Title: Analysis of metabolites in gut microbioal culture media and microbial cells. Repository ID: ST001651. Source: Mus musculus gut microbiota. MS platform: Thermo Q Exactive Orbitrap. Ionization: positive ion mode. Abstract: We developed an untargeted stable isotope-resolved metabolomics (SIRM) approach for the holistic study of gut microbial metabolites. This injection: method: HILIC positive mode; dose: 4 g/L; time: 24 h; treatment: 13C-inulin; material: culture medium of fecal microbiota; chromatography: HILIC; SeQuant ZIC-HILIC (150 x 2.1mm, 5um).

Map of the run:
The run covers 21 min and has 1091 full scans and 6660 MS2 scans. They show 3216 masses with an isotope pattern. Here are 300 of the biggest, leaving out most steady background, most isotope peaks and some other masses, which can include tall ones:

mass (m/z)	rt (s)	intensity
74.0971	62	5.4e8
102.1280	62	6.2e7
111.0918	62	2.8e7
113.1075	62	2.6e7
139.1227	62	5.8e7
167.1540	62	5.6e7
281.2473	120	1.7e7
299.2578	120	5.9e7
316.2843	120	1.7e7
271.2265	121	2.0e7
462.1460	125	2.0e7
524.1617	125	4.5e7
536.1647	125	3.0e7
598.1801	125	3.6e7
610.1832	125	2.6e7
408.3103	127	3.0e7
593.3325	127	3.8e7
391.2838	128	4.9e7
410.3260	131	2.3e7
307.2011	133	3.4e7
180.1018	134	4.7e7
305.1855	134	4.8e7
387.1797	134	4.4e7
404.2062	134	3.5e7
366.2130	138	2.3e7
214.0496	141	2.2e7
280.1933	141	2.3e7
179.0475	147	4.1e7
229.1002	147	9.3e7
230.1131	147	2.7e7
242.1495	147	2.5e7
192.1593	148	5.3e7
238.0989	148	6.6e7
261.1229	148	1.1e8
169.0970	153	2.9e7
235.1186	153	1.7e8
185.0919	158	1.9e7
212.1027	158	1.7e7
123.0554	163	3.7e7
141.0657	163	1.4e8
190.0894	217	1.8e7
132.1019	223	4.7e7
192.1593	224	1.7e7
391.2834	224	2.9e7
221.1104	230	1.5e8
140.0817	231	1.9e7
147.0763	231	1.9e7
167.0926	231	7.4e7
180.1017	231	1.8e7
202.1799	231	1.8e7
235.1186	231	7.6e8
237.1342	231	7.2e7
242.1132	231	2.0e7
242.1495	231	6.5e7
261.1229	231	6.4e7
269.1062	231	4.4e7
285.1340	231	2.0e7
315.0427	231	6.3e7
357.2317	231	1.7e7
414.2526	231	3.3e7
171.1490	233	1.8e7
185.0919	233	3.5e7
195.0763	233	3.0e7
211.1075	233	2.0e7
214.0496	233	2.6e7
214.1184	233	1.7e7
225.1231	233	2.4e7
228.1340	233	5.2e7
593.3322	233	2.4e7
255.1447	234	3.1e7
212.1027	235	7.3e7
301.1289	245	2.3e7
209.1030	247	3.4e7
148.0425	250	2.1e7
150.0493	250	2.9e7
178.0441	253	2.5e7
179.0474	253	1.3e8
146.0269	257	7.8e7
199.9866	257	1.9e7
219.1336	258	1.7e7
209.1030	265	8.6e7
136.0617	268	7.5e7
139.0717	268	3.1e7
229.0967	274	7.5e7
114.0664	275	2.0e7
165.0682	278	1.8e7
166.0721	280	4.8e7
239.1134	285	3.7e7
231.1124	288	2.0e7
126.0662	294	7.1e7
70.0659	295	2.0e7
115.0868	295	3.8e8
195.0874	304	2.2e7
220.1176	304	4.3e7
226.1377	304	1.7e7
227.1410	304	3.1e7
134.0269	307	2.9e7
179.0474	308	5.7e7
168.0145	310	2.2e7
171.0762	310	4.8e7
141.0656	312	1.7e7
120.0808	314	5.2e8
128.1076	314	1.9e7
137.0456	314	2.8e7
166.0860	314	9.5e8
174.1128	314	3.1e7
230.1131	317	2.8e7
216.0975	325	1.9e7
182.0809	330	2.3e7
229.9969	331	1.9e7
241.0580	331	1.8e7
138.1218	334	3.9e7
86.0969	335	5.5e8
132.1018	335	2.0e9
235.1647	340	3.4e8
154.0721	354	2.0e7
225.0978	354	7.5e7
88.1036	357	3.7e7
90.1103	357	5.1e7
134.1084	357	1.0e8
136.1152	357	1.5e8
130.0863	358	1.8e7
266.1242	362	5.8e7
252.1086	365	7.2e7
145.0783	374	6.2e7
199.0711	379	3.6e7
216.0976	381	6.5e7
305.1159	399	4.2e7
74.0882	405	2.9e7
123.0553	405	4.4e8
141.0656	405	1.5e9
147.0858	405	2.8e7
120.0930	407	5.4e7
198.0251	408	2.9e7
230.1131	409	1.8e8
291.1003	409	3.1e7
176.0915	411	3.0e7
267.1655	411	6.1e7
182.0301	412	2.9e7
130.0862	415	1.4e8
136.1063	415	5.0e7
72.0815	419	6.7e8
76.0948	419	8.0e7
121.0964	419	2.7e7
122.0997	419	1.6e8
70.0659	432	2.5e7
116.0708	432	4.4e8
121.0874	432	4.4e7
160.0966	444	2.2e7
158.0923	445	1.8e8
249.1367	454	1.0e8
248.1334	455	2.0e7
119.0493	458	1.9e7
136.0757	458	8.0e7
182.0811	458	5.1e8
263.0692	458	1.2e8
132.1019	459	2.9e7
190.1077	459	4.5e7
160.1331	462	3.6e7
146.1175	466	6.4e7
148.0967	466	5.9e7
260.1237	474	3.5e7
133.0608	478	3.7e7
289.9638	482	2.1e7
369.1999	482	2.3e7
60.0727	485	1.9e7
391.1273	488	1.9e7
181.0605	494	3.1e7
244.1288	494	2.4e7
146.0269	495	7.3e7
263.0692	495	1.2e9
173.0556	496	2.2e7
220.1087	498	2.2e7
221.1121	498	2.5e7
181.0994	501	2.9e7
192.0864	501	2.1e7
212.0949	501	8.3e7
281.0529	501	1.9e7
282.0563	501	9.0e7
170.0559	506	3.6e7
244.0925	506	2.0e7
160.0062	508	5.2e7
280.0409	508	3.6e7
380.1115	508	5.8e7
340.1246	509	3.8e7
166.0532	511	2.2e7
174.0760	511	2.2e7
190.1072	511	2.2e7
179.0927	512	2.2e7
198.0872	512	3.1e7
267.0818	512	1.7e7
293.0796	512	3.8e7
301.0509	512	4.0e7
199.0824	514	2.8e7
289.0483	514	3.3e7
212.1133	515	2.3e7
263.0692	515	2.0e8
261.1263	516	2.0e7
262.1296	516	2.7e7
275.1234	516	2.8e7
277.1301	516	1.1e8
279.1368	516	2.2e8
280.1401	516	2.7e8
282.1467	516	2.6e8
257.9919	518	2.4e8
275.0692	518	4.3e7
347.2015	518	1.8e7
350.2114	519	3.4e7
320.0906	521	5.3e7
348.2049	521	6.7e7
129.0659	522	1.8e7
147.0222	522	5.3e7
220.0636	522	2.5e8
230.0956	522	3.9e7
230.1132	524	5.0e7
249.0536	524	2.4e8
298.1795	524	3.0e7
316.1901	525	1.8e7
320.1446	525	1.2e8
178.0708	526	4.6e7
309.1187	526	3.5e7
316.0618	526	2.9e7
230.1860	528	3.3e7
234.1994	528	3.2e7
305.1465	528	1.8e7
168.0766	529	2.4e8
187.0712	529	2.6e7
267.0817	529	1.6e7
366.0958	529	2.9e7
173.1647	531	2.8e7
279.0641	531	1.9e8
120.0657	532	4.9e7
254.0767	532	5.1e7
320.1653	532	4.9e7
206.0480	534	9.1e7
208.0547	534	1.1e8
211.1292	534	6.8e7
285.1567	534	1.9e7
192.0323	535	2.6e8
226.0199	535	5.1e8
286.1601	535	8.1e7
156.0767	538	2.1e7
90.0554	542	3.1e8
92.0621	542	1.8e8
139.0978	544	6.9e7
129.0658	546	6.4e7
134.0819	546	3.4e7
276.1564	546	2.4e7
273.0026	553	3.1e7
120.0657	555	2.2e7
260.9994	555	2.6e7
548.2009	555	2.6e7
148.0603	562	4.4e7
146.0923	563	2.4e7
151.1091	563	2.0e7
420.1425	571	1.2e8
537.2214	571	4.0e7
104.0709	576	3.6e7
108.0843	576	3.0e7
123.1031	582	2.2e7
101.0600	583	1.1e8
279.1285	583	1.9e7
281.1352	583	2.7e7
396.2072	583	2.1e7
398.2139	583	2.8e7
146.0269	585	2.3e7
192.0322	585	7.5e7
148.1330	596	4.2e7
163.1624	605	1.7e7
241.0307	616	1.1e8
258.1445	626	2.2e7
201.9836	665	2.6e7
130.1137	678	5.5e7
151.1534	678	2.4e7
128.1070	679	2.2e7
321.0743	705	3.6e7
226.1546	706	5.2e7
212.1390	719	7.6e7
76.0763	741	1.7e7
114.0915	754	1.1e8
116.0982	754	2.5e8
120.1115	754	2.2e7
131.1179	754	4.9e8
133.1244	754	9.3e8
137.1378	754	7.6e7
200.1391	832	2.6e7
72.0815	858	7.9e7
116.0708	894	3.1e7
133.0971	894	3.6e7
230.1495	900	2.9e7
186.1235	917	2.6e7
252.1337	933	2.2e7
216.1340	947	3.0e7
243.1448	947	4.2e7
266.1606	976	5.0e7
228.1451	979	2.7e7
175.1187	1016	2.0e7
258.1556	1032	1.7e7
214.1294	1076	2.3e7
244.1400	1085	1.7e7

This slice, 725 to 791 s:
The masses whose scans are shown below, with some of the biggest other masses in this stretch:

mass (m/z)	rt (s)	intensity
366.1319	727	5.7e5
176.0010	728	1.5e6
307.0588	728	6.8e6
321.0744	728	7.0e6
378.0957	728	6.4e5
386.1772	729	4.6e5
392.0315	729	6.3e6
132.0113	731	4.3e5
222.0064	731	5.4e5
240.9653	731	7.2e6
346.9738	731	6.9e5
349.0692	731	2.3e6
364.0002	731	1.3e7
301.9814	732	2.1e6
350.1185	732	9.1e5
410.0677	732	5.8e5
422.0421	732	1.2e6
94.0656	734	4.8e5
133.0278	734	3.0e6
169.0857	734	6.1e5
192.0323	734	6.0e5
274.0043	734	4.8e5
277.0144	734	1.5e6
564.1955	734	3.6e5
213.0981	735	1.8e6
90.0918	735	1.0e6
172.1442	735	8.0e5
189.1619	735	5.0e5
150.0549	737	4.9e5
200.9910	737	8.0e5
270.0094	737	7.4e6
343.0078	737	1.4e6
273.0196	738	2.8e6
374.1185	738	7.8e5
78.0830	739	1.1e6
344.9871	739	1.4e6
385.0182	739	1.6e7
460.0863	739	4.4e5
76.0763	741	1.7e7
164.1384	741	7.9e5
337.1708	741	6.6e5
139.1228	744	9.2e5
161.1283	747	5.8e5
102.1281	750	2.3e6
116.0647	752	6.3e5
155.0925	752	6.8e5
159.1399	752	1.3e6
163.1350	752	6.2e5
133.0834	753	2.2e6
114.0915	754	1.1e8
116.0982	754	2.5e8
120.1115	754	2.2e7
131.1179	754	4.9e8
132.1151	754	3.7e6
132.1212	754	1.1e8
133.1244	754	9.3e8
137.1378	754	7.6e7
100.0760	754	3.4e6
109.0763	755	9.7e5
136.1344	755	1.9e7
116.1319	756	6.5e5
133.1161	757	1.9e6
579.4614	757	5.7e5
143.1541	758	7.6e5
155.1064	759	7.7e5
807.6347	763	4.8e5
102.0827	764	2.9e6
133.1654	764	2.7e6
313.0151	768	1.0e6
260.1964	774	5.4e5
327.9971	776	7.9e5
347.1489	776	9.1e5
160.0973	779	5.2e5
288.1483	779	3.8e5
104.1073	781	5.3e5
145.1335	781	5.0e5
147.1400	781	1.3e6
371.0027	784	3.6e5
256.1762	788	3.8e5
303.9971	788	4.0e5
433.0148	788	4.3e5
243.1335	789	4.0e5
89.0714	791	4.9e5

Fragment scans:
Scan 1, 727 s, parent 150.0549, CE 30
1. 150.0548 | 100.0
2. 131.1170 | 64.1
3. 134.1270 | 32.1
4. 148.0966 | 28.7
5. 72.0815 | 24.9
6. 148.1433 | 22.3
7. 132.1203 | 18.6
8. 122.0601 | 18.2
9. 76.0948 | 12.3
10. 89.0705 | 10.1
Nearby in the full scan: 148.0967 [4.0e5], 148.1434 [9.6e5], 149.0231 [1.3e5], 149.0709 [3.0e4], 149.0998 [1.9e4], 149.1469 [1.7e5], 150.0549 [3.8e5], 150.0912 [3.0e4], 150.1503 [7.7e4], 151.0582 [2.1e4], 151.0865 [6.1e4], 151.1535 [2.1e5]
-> Ion formula probably C8H8NO2+. A better scan would help confirm this. Much of the strong signal is not assigned to this ion.

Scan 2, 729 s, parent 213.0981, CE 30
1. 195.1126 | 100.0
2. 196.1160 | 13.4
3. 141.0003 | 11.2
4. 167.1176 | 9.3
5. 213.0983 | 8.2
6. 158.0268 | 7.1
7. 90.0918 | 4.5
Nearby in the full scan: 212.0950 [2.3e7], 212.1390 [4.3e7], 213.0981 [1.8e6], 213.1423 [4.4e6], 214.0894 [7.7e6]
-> Composition C7H18NO4S+; not identified further. What was isolated is the M+1 isotope of that ion. The spectrum may be mixed.

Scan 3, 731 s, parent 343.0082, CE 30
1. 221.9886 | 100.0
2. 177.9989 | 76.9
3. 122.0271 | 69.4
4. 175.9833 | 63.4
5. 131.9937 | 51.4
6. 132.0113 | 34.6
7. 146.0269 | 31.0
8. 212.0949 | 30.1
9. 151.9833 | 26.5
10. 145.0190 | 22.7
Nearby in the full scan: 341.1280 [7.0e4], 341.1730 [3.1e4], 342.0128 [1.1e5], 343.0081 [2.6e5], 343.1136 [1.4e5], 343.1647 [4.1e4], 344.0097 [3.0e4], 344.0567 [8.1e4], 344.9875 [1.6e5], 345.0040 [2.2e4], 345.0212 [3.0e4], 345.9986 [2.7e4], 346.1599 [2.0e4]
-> Ion C9H15N2O6S3+, likely [M+H]+ of C9H14N2O6S3; structure open.
Assigned peaks: m/z 122.0271 C3H8NO2S+; m/z 132.0113 C4H6NO2S+; m/z 146.0269 C5H8NO2S+; m/z 151.9833 C3H6NO2S2+; m/z 175.9833 C5H6NO2S2+; m/z 177.9989 C5H8NO2S2+; m/z 221.9886 C6H8NO4S2+
Chance of each structure for C9H14N2O6S3 [M+H]+: NC(CSSCC1(C(=O)O)NC(C(=O)O)CS1)C(=O)O: 0.43; not listed: 0.57

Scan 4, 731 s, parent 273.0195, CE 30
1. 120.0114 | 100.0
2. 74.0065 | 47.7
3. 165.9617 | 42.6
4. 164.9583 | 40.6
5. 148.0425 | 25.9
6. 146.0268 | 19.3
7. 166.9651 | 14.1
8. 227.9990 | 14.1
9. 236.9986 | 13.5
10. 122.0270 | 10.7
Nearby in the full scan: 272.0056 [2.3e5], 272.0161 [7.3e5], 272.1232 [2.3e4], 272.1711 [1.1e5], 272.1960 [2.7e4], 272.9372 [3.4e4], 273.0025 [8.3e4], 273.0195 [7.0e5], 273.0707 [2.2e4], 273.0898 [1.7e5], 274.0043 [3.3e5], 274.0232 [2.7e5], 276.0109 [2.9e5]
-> Neutral losses: 2 H2O to 236.9986, CH3NO to 227.9990.

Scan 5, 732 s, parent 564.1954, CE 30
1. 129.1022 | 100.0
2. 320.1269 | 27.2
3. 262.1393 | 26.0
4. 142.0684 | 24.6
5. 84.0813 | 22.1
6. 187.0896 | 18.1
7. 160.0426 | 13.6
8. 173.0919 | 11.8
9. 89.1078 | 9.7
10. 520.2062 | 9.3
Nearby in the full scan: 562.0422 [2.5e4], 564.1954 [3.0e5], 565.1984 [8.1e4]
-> Low-mass fragments fit 173.0919 C7H13N2O3+, 129.1022 C6H13N2O+, 89.1078 C4H13N2+, 84.0813 C5H10N+. Possible markers: 84.0813 (lysine or pipecolate immonium).

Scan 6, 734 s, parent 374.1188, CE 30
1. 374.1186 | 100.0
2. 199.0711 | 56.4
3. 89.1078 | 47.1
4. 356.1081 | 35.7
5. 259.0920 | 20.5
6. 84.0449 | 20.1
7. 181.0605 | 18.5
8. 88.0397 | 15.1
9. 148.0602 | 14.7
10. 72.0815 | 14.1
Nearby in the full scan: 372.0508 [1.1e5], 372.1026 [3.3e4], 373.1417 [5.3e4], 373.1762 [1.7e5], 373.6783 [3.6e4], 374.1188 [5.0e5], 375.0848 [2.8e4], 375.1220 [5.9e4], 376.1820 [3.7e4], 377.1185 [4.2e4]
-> Ion formula probably C14H20N3O9+.
Assigned peaks: m/z 72.0815 C4H10N+; m/z 84.0449 C4H6NO+; m/z 88.0397 C3H6NO2+; m/z 89.1078 C4H13N2+; m/z 148.0602 C5H10NO4+; m/z 181.0605 C8H9N2O3+; m/z 199.0711 C8H11N2O4+; m/z 259.0920 C10H15N2O6+; m/z 356.1081 C14H18N3O8+ (loss of H2O); m/z 374.1186 precursor

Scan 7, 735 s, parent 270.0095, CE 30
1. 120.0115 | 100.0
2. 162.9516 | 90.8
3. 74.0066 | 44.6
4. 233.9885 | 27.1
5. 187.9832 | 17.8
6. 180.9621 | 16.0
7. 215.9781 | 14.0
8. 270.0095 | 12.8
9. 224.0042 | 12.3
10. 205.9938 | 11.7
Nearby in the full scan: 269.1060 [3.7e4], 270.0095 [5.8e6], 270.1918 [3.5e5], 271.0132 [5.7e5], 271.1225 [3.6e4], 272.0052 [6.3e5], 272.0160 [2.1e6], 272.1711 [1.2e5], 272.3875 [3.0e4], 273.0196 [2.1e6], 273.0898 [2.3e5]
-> Tentative formulas, best first: C7H12NO6S2+ 0.58; C9H9N3O3PS+ 0.11. Top candidate: [M+H]+ of C7H11NO6S2. Under C7H12NO6S2+: fragments: 233.9885 C7H8NO4S2+, 224.0042 C6H10NO4S2+, 215.9781 C7H6NO3S2+, 205.9938 C6H8NO3S2+, 187.9832 C6H6NO2S2+, 180.9621 C4H5O4S2+, 162.9516 C4H3O3S2+, 120.0115 C3H6NO2S+, 74.0066 C2H4NS+. Neutral losses: 2 H2O to 233.9885, CH2O2 to 224.0042, 3 H2O to 215.9781, CH2O2 + H2O to 205.9938.

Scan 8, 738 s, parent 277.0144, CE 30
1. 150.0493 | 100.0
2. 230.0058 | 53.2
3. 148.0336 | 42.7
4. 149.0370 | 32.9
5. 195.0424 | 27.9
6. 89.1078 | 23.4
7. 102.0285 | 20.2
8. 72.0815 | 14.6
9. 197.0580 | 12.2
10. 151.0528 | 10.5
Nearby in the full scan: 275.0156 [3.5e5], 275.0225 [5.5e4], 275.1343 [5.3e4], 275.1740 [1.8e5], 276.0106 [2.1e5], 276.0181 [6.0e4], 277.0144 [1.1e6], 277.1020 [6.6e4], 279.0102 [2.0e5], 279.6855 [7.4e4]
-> Neutral losses: SO3 to 197.0580. Low-mass fragments fit 72.0815 C4H10N+.

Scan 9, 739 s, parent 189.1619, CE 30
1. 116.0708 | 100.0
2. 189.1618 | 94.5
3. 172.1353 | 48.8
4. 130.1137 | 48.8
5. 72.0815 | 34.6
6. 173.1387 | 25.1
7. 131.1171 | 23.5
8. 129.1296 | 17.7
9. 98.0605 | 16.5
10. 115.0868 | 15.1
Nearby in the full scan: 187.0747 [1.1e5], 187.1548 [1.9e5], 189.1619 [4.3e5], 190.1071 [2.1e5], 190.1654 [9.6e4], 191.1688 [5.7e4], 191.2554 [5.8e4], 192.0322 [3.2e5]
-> Ion formula probably C8H19N4O+. What was isolated is the M+2 isotope of that ion.

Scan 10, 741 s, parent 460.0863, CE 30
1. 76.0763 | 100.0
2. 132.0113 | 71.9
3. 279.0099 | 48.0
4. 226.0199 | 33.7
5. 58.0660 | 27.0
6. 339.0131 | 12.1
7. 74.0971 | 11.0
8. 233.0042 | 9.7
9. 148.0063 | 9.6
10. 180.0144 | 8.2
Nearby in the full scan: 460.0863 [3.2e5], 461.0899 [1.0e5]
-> Tentative formulas, best first: C13H22N3O13S+ 0.15. Low-mass fragments fit 76.0763 C3H10NO+, 74.0971 C4H12N+.

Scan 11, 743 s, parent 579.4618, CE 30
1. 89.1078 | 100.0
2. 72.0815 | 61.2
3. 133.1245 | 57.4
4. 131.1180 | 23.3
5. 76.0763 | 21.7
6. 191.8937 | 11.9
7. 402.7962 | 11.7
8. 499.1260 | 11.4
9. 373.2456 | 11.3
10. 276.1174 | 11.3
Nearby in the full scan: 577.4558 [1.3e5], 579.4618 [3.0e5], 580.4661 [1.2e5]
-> Low-mass fragments fit 131.1180 C6H15N2O+, 89.1078 C4H13N2+, 76.0763 C3H10NO+, 72.0815 C4H10N+.

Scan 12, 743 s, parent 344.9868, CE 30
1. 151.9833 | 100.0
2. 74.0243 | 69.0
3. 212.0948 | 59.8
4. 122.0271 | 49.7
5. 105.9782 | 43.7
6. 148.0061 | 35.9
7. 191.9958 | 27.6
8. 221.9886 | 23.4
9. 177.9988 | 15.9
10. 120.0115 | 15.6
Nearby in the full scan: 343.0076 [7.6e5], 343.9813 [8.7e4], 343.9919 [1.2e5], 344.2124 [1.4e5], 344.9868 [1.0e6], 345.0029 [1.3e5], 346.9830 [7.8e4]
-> Low-mass fragments fit 74.0243 C2H4NO2+.

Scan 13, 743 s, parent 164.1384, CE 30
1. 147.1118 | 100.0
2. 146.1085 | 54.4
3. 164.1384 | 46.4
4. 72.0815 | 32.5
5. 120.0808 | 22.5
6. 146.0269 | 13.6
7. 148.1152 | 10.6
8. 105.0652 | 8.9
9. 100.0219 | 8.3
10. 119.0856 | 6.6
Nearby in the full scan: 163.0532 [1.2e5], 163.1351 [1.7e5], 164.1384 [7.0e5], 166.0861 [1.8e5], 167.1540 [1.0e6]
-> Neutral losses: NH3 to 147.1118. Low-mass fragments fit 72.0815 C4H10N+.

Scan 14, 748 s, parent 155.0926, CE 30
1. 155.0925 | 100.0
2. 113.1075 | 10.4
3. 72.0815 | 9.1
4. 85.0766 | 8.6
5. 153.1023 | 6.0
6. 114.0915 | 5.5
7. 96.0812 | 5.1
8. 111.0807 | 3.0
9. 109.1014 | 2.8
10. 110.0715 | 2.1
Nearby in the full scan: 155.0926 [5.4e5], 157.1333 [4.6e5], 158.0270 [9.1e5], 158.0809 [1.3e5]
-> Ion formula probably C6H11N4O+.

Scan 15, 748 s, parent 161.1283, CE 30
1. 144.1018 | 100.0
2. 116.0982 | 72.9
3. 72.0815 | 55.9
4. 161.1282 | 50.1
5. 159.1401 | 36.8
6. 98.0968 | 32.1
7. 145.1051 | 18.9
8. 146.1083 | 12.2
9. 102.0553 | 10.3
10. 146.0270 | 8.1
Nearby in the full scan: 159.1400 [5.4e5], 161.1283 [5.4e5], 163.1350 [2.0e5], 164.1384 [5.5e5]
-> Composition C7H17N2O2+; not identified further.
Assigned peaks: m/z 72.0815 C4H10N+ (loss of C3H7NO2); m/z 98.0968 C6H12N+ (loss of CH5NO2); m/z 102.0553 C4H8NO2+ (loss of C3H9N); m/z 144.1018 C7H14NO2+ (loss of NH3); m/z 161.1282 precursor

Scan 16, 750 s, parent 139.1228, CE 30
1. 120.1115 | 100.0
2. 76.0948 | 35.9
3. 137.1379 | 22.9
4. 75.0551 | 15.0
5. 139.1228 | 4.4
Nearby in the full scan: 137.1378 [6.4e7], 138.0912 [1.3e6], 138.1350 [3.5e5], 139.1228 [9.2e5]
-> Ion formula probably C8H15N2+. Another ion of the same compound would help confirm this. Much of the strong signal is not assigned to this ion.

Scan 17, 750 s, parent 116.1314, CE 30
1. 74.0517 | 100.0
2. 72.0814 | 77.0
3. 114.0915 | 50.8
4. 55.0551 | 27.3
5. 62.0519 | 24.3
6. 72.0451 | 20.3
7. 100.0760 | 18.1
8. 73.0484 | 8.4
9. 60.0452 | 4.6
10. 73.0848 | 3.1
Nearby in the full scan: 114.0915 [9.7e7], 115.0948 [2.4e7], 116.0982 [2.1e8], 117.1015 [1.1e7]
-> Low-mass fragments fit 72.0814 C4H10N+. The spectrum may be mixed.

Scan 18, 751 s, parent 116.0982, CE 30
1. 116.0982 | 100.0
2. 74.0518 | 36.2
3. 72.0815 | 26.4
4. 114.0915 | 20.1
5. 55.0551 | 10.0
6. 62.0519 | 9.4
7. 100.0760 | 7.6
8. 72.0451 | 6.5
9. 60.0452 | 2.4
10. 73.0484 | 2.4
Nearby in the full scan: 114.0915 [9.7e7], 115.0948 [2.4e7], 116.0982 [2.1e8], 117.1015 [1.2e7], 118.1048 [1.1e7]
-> Neutral losses: C3H6 to 74.0518.

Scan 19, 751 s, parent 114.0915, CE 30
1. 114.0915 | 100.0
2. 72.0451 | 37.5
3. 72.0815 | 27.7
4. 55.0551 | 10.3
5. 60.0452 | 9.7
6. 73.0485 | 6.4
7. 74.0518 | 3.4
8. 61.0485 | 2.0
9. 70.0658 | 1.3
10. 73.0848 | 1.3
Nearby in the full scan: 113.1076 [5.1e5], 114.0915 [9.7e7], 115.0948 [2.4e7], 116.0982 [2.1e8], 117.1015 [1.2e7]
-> Neutral losses: C2H2O to 72.0815, C3H6 to 72.0451. Low-mass fragments fit 72.0815 C4H10N+, 72.0451 C3H6NO+.

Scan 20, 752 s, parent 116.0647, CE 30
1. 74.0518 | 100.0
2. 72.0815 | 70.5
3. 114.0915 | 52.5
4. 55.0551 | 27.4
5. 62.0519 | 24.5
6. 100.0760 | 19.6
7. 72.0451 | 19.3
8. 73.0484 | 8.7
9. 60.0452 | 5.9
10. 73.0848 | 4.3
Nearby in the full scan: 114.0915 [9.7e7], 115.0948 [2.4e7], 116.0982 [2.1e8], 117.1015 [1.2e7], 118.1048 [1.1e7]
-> No annotation. The spectrum may be mixed.

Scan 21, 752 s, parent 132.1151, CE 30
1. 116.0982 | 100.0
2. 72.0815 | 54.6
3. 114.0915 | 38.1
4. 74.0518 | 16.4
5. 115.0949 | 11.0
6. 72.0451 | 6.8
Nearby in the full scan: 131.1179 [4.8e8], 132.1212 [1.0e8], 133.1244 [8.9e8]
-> Low-mass fragments fit 72.0815 C4H10N+, 72.0451 C3H6NO+. The spectrum may be mixed.

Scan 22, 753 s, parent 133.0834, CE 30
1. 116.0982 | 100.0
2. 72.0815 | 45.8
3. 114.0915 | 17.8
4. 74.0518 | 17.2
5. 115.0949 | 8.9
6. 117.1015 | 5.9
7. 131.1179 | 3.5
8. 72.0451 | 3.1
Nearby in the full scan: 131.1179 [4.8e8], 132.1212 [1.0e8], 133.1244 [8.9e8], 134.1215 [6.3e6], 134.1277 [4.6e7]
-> Unknown. The spectrum may be mixed.

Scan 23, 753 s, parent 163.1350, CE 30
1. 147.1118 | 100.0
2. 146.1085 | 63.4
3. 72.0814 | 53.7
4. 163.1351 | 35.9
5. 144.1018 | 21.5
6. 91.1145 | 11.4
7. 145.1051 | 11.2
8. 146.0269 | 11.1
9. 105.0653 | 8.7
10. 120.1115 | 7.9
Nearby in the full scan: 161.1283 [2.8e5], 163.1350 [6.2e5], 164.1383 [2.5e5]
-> Neutral losses: NH3 to 146.1085.

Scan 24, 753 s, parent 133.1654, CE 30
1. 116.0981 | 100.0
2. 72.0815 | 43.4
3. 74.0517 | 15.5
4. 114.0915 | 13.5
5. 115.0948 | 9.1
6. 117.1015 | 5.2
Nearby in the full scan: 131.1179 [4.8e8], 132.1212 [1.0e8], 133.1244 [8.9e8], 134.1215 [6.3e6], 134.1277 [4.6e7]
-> No annotation. The spectrum may be mixed.

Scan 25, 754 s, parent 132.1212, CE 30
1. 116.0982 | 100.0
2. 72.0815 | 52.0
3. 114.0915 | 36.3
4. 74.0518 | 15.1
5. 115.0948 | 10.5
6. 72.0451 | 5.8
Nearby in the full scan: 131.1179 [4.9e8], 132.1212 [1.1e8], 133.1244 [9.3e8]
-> Composition C6H15N2O+; not identified further. What was isolated is the M+1 isotope of that ion.

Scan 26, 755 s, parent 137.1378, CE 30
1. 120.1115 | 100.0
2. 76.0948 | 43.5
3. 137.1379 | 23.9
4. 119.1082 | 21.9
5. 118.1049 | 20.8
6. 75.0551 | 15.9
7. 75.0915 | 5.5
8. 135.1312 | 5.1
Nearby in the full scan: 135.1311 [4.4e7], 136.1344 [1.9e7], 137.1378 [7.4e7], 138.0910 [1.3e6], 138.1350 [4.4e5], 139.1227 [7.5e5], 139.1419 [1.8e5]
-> Neutral losses: NH3 to 120.1115. Low-mass fragments fit 75.0915 C3H11N2+.

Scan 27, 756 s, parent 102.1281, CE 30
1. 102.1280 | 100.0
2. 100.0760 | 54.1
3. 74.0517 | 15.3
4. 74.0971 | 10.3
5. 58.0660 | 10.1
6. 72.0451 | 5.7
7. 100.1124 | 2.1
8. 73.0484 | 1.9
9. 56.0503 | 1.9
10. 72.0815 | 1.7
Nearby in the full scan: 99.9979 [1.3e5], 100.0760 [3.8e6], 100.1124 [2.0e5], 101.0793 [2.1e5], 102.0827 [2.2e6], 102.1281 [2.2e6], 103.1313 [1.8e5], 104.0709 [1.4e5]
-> Ion formula probably C6H16N+. The spectrum may be mixed.

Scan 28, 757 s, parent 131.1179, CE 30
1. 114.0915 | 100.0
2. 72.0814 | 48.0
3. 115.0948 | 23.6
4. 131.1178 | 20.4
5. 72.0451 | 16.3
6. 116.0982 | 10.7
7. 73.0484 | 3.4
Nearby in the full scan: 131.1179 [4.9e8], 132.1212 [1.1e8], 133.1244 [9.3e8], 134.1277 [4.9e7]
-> Putatively N-acetylputrescine (C6H14N2O, [M+H]+): CC(=O)NCCCCN.
Assigned peaks: m/z 72.0451 C3H6NO+ (loss of C3H9N); m/z 72.0814 C4H10N+ from *CCCCN; m/z 114.0915 C6H12NO+ (loss of NH3); m/z 131.1178 precursor

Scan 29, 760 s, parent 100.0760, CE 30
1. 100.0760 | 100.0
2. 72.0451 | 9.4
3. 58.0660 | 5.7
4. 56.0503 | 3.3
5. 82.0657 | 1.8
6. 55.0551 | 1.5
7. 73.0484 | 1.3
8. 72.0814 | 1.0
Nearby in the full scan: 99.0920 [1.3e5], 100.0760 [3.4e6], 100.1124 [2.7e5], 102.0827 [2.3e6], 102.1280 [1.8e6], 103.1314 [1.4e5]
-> Composition C5H10NO+; not identified further.
Assigned peaks: m/z 55.0551 C4H7+ (loss of CH3NO); m/z 56.0503 C3H6N+ (loss of C2H4O); m/z 58.0660 C3H8N+ (loss of C2H2O); m/z 72.0451 C3H6NO+ (loss of C2H4); m/z 72.0814 C4H10N+ (loss of CO); m/z 82.0657 C5H8N+ (loss of H2O); m/z 100.0760 precursor

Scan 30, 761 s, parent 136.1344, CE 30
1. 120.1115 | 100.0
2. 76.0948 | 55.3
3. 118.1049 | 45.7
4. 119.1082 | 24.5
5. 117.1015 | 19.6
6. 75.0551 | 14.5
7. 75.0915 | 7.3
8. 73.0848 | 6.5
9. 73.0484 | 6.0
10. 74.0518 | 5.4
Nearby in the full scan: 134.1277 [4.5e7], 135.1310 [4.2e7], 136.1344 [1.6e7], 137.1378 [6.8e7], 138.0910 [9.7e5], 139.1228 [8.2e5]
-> Neutral losses: NH3 to 119.1082.

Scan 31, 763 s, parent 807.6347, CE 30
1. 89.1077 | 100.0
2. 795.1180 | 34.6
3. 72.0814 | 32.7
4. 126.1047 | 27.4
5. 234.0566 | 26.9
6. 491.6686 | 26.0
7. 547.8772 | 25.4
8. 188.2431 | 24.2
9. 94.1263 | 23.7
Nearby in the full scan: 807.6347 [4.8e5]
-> Low-mass fragments fit 89.1077 C4H13N2+, 72.0814 C4H10N+.

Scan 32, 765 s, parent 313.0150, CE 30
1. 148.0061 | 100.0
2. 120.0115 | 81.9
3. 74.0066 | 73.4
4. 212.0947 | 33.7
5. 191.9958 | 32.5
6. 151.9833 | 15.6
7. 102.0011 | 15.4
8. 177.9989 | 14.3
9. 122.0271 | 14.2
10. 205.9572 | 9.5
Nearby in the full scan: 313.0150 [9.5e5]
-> Ion C8H13N2O7S2+, likely [M+H]+ of C8H12N2O7S2; structure open.
Assigned peaks: m/z 74.0066 C2H4NS+; m/z 102.0011 C3H4NOS+; m/z 120.0115 C3H6NO2S+; m/z 122.0271 C3H8NO2S+; m/z 148.0061 C4H6NO3S+; m/z 191.9958 C5H6NO5S+; m/z 205.9572 C5H4NO4S2+
Chance of each structure for C8H12N2O7S2 [M+H]+: NC(CSSCC(NC(=O)C(=O)O)C(=O)O)C(=O)O: 0.46; NC(CSSCC(N)C(=O)OC(=O)O)C(=O)OC=O: 0.05; not listed: 0.49

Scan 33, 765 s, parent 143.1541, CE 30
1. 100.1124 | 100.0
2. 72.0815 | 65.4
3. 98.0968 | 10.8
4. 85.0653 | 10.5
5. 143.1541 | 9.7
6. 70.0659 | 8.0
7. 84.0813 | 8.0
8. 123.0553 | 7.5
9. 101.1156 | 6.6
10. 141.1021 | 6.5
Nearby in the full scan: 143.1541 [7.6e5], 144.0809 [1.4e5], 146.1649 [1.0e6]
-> Composition C8H19N2+; not identified further.
Assigned peaks: m/z 70.0659 C4H8N+ (loss of C4H11N); m/z 72.0815 C4H10N+ (loss of C4H9N); m/z 84.0813 C5H10N+ (loss of C3H9N); m/z 98.0968 C6H12N+ (loss of C2H7N); m/z 100.1124 C6H14N+ (loss of C2H5N); m/z 143.1541 precursor

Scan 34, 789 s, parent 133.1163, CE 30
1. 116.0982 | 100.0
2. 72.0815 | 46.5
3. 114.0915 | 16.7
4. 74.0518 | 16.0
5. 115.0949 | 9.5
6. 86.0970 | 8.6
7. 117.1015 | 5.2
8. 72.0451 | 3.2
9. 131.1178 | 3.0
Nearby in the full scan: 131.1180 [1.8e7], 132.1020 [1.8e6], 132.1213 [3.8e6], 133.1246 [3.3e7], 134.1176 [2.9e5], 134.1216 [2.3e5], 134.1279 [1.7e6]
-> No annotation. The spectrum may be mixed.

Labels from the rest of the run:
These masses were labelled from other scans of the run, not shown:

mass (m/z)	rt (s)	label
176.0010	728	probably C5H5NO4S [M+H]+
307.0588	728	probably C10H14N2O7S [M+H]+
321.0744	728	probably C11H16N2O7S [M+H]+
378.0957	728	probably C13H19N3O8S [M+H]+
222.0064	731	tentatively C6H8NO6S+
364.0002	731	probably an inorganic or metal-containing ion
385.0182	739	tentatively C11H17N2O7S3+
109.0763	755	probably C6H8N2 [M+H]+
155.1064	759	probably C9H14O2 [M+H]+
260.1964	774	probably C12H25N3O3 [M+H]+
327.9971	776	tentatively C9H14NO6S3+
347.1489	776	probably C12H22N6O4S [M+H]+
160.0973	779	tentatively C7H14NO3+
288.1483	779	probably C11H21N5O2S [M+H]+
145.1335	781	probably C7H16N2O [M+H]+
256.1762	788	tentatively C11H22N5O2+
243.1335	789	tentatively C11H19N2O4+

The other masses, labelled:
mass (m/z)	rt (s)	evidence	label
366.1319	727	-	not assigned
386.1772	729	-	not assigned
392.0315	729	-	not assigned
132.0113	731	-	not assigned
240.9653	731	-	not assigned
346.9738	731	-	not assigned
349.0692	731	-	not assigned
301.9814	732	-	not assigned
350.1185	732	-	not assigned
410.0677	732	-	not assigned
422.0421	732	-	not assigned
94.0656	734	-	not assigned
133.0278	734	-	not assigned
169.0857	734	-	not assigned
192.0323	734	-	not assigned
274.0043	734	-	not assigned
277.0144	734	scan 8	not assigned
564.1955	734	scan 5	not assigned
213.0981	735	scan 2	perhaps an isotope peak of C7H18NO4S+
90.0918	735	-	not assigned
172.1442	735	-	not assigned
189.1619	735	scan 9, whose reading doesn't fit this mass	not assigned
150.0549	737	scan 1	tentatively C8H8NO2+ (the spectrum may be mixed)
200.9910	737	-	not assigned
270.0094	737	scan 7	not assigned
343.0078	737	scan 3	probably C9H14N2O6S3 [M+H]+
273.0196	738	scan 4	not assigned
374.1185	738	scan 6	tentatively C14H20N3O9+
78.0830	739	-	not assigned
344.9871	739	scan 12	not assigned
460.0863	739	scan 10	not assigned
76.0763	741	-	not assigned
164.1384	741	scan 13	not assigned
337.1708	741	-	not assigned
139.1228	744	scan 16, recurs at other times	tentatively C8H15N2+ (the spectrum may be mixed) (perhaps background, or a peak's tail)
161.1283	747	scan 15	C7H17N2O2+
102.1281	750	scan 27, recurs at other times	tentatively C6H16N+ (the spectrum may be mixed) (perhaps background, or a peak's tail)
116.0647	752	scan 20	not assigned
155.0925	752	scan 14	tentatively C6H11N4O+
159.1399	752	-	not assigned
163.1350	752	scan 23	not assigned
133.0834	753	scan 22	not assigned
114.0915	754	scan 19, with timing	probably [M+H-NH3]+ of the molecule that gives 131.1179 (putatively N-acetylputrescine)
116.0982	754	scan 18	not assigned
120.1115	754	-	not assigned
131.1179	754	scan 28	putatively N-acetylputrescine, C6H14N2O [M+H]+
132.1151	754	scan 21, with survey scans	probably an isotope peak of 131.1179
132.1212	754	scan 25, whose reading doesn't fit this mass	not assigned
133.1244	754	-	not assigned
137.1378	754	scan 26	not assigned
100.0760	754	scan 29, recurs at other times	C5H10NO+ (perhaps background, or a peak's tail)
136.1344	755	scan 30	not assigned
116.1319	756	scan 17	not assigned
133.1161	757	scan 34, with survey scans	probably an isotope peak of 131.1179
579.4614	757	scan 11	not assigned
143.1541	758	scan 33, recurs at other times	C8H19N2+ (perhaps background, or a peak's tail)
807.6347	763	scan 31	not assigned
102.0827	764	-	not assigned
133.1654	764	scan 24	not assigned
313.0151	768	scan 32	probably C8H12N2O7S2 [M+H]+
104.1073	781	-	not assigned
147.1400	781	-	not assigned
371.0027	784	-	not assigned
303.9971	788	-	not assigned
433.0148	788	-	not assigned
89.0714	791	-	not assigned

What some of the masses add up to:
- At 754 s, 2 masses probably come from one molecule, putatively N-acetylputrescine (C6H14N2O): 131.1179 [M+H]+ and 114.0915 [M+H-NH3]+.